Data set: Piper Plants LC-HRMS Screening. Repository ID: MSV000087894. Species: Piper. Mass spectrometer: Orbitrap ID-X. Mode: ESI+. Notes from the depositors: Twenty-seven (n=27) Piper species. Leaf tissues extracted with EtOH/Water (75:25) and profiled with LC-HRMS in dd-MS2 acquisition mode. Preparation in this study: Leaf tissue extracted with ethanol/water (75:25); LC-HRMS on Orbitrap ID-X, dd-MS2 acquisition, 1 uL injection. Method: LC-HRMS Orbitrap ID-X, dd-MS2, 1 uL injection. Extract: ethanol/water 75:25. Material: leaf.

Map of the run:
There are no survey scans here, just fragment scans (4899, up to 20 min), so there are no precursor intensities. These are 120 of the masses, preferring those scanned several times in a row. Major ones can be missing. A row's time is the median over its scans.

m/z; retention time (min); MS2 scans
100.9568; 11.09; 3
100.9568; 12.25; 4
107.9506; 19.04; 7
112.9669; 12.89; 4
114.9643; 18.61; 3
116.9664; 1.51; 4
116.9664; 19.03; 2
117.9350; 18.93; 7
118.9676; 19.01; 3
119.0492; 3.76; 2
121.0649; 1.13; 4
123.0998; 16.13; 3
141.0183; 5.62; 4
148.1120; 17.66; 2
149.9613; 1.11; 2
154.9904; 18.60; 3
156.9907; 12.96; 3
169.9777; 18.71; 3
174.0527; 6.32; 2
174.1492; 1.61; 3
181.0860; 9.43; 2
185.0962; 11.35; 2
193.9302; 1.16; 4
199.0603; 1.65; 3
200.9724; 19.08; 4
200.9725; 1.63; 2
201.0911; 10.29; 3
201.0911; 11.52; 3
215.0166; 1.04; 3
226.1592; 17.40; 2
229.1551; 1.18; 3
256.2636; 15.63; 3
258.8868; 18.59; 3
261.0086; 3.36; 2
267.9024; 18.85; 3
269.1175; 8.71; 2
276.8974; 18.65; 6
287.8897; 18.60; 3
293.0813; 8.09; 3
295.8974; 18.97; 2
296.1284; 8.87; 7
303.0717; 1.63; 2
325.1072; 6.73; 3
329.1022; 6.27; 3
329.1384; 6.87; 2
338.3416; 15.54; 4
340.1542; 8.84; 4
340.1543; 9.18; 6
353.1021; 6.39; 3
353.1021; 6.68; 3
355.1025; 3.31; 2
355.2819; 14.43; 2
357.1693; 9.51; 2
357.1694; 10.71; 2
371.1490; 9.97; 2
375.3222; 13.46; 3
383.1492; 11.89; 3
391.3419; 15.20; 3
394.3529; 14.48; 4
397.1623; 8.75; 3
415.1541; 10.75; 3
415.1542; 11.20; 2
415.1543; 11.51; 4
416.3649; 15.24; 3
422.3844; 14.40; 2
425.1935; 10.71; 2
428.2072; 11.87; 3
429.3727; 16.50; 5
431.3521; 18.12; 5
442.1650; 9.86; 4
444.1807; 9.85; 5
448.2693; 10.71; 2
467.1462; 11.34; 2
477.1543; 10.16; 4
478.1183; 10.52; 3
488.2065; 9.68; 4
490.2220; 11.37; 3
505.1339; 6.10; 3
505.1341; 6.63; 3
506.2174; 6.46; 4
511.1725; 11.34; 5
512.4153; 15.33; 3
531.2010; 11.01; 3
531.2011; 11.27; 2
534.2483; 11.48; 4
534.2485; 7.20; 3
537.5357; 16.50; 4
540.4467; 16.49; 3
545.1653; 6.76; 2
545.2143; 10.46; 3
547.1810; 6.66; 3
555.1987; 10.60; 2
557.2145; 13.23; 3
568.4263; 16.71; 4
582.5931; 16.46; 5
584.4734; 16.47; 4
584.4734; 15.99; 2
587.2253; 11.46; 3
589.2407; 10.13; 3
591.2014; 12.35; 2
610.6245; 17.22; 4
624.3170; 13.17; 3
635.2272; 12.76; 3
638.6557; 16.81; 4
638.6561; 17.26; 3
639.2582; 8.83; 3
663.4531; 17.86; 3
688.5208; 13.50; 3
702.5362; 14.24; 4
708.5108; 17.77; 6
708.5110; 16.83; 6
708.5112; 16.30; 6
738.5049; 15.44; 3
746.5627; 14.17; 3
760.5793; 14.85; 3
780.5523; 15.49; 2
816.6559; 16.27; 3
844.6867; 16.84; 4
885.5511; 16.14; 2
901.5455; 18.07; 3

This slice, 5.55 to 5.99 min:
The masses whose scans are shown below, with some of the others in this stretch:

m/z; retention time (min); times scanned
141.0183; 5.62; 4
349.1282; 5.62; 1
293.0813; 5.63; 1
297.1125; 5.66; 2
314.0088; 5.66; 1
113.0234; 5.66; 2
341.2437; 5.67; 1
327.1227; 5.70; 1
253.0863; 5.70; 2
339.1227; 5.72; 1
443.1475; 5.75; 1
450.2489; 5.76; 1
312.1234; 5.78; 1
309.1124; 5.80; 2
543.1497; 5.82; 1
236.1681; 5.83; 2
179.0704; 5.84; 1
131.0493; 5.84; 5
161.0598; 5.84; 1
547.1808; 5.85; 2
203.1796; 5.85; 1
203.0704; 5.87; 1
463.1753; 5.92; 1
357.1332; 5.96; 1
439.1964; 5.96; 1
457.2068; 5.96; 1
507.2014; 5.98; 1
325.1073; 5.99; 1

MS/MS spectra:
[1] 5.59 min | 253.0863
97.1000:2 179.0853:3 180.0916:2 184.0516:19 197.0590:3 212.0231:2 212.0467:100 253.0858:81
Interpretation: Composition C16H13O3+; not identified further. (p = 1.00)

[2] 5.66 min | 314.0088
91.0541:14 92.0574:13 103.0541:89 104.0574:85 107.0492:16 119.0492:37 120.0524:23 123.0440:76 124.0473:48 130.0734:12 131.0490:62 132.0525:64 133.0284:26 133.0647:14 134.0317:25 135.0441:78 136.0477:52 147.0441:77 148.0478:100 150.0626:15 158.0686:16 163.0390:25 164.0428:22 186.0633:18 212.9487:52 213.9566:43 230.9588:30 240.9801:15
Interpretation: By mass alone: 123.0440 C7H7O2+, 107.0492 C7H7O+, 103.0541 C8H7+, 91.0541 C7H7+.

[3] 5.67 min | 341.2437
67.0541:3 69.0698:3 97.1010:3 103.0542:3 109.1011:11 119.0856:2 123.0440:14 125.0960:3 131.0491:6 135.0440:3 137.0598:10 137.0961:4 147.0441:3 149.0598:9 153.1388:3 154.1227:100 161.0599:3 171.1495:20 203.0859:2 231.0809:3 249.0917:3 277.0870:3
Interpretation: Peaks explained: 171.1495 C9H19N2O+, 154.1227 C9H16NO+, 149.0598 C9H9O2+, 137.0598 C8H9O2+, 123.0440 C7H7O2+, 109.1011 C8H13+. Likely formula C18H32N2O4 ([M+H]+, ion C18H33N2O4+). (p = 0.91)

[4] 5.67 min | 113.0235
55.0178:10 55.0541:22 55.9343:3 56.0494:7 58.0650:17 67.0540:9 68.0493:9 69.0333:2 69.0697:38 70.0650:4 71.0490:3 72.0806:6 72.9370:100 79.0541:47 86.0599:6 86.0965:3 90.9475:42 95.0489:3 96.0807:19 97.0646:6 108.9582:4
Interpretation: Ion formula probably C5H5O3+. Much of the strong signal is not assigned to this ion.

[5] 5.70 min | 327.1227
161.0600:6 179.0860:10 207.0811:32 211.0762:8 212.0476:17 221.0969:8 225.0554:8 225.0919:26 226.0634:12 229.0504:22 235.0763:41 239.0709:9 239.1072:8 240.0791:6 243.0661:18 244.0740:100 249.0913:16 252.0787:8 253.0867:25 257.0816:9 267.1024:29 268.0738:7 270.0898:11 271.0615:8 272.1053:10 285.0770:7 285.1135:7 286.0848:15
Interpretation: Fragment formulas: 249.0913 C17H13O2+, 239.0709 C15H11O3+, 207.0811 C15H11O+, 179.0860 C14H11+. Composition C19H19O5+; not identified further.

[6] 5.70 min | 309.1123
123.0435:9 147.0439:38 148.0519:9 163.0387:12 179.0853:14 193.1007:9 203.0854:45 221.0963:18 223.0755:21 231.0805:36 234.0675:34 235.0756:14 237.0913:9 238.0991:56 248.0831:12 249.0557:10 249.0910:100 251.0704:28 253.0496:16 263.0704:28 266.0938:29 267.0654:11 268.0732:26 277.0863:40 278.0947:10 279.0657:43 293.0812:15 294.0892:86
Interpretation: Fragment formulas: 279.0657 C17H11O4+, 277.0863 C18H13O3+, 249.0910 C17H13O2+, 231.0805 C17H11O+, 203.0854 C16H11+, 147.0439 C9H7O2+. Composition C19H17O4+; not identified further. (p = 1.00)

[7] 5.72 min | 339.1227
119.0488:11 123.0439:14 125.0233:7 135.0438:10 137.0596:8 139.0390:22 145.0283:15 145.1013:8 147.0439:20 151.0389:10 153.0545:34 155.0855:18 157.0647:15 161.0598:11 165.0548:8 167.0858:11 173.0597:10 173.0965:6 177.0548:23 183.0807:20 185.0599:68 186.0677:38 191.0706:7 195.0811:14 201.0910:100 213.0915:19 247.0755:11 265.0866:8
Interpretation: Peaks explained: 201.0910 C13H13O2+, 185.0599 C12H9O2+, 177.0548 C10H9O3+, 153.0545 C8H9O3+. Composition C20H19O5+; not identified further. (p = 0.99)

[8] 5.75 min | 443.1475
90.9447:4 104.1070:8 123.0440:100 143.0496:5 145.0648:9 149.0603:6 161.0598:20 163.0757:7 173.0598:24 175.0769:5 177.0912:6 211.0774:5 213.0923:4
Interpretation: Fragment formulas: 173.0598 C11H9O2+, 123.0440 C7H7O2+. Ion formula probably C22H28KO7+. (p = 0.56)

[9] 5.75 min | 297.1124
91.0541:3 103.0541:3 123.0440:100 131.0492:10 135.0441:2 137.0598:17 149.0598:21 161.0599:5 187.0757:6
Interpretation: Fragments: 187.0757 C12H11O2+, 161.0599 C10H9O2+, 149.0598 C9H9O2+, 137.0598 C8H9O2+, 131.0492 C9H7O+, 123.0440 C7H7O2+. Composition C18H17O4+; not identified further. (p = 1.00)

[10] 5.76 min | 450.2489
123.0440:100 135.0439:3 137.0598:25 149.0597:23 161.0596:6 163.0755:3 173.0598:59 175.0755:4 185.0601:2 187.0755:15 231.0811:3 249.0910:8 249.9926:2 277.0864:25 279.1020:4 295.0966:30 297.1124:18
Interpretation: Fragment formulas: 173.0598 C11H9O2+, 137.0598 C8H9O2+, 123.0440 C7H7O2+. Likely formula C24H32O7 ([M+NH4]+, ion C24H36NO7+). (p = 0.78)

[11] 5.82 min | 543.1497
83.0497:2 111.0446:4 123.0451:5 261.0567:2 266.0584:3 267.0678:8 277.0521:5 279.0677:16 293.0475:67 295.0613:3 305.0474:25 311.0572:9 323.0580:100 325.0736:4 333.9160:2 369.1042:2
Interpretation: Ion formula probably C27H27O12+.

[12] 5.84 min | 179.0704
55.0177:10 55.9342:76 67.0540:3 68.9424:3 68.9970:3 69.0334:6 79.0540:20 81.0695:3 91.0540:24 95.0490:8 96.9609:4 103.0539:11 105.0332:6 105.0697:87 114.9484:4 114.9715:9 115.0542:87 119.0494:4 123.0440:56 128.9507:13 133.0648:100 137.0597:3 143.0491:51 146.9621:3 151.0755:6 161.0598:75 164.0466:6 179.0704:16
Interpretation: Fragments: 133.0648 C9H9O+, 115.0542 C9H7+, 105.0697 C8H9+. Likely formula C10H10O3 ([M+H]+, ion C10H11O3+). (p = 0.96)

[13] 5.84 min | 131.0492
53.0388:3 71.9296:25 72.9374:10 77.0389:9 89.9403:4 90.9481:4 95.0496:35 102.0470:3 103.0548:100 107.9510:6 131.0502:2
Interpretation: Assigned product ions: 103.0548 C8H7+, 77.0389 C6H5+. Composition C9H7O+; not identified further. May be an in-source fragment. (p = 1.00)

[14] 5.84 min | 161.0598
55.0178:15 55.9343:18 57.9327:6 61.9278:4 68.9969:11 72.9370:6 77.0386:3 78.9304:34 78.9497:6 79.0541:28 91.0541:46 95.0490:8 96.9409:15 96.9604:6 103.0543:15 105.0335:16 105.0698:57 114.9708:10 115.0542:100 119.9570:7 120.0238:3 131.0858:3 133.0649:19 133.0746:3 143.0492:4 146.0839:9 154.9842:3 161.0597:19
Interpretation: Fragment formulas: 133.0649 C9H9O+, 115.0542 C9H7+, 105.0698 C8H9+, 105.0335 C7H5O+, 91.0541 C7H7+, 79.0541 C6H7+. Composition C10H9O2+; not identified further. (p = 1.00)

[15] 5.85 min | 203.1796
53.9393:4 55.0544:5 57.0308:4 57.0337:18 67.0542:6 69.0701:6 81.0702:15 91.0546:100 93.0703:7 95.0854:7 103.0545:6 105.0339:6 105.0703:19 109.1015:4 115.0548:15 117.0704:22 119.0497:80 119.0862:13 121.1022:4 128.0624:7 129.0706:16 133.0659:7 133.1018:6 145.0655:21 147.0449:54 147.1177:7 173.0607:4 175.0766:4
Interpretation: Peaks explained: 117.0704 C9H9+, 91.0546 C7H7+. Composition C15H23+; not identified further. Much of the strong signal is not assigned to this ion.

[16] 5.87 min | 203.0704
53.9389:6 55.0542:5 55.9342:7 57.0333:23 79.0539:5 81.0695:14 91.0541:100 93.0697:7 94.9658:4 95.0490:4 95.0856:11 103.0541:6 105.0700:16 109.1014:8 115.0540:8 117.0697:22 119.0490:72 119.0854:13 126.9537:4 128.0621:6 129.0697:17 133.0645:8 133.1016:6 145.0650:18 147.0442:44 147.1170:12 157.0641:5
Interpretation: Peaks explained: 119.0490 C8H7O+, 91.0541 C7H7+. Composition C12H11O3+; not identified further. (p = 1.00)

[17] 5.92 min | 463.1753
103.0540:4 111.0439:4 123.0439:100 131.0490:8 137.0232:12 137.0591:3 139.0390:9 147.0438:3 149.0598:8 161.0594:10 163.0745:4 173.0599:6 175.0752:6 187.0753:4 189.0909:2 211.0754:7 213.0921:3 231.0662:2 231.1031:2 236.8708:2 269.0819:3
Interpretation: Fragment formulas: 161.0594 C10H9O2+, 139.0390 C7H7O3+, 137.0232 C7H5O3+, 123.0439 C7H7O2+. Ion formula probably C27H27O7+. (p = 0.51)

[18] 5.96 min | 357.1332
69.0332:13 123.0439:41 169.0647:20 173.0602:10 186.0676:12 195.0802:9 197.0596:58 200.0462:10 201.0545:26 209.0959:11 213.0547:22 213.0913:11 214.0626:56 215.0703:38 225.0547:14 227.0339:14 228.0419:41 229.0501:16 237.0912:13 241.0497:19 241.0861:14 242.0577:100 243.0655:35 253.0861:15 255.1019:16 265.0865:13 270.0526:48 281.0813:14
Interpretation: Fragments: 197.0596 C13H9O2+, 123.0439 C7H7O2+. Likely formula C20H20O6 ([M+H]+, ion C20H21O6+). (p = 0.82)

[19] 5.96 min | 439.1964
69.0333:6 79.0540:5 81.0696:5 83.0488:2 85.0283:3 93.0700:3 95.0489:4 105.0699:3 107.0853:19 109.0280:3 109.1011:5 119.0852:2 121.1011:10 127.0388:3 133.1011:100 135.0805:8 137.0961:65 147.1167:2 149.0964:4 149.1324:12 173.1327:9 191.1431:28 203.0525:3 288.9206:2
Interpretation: Assigned product ions: 191.1431 C13H19O+, 137.0961 C9H13O+, 133.1011 C10H13+, 107.0853 C8H11+. Composition C22H31O9+; not identified further. (p = 0.94)

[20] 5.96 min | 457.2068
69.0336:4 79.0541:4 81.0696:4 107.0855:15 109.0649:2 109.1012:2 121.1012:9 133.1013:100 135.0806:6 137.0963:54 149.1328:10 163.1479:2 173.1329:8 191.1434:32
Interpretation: Peaks explained: 191.1434 C13H19O+, 137.0963 C9H13O+, 133.1013 C10H13+. Composition C22H33O10+; not identified further. (p = 0.98) Class: Fatty Acyls.

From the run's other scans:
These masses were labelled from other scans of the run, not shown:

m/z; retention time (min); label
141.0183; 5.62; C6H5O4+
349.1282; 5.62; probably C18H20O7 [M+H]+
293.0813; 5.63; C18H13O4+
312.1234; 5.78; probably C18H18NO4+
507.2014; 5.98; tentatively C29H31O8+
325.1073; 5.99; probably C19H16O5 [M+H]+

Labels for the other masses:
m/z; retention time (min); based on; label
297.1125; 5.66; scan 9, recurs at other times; C18H17O4+ (perhaps background, or a peak's tail)
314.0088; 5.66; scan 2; unassigned
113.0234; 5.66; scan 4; tentatively C5H5O3+ (the spectrum may be mixed)
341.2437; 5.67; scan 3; probably C18H32N2O4 [M+H]+
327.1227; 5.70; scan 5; probably C19H19O5+
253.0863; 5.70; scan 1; C16H13O3+
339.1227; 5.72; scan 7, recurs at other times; C20H19O5+ (perhaps background, or a peak's tail)
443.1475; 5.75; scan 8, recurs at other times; tentatively C22H28KO7+ (perhaps background, or a peak's tail)
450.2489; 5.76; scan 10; probably C24H32O7 [M+NH4]+
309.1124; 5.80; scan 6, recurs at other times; C19H17O4+ (perhaps background, or a peak's tail)
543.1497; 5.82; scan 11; tentatively C27H27O12+
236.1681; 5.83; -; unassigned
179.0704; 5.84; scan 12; probably C10H10O3 [M+H]+
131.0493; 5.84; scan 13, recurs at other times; C9H7O+ (perhaps background, or a peak's tail)
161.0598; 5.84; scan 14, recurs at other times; C10H9O2+ (perhaps background, or a peak's tail)
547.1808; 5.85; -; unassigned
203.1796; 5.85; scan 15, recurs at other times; probably C15H23+ (the spectrum may be mixed) (perhaps background, or a peak's tail)
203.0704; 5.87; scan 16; C12H11O3+
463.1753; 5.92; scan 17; tentatively C27H27O7+
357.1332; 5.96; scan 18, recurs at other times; probably C20H20O6 [M+H]+ (perhaps background, or a peak's tail)
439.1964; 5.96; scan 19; C22H31O9+
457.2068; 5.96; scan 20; C22H33O10+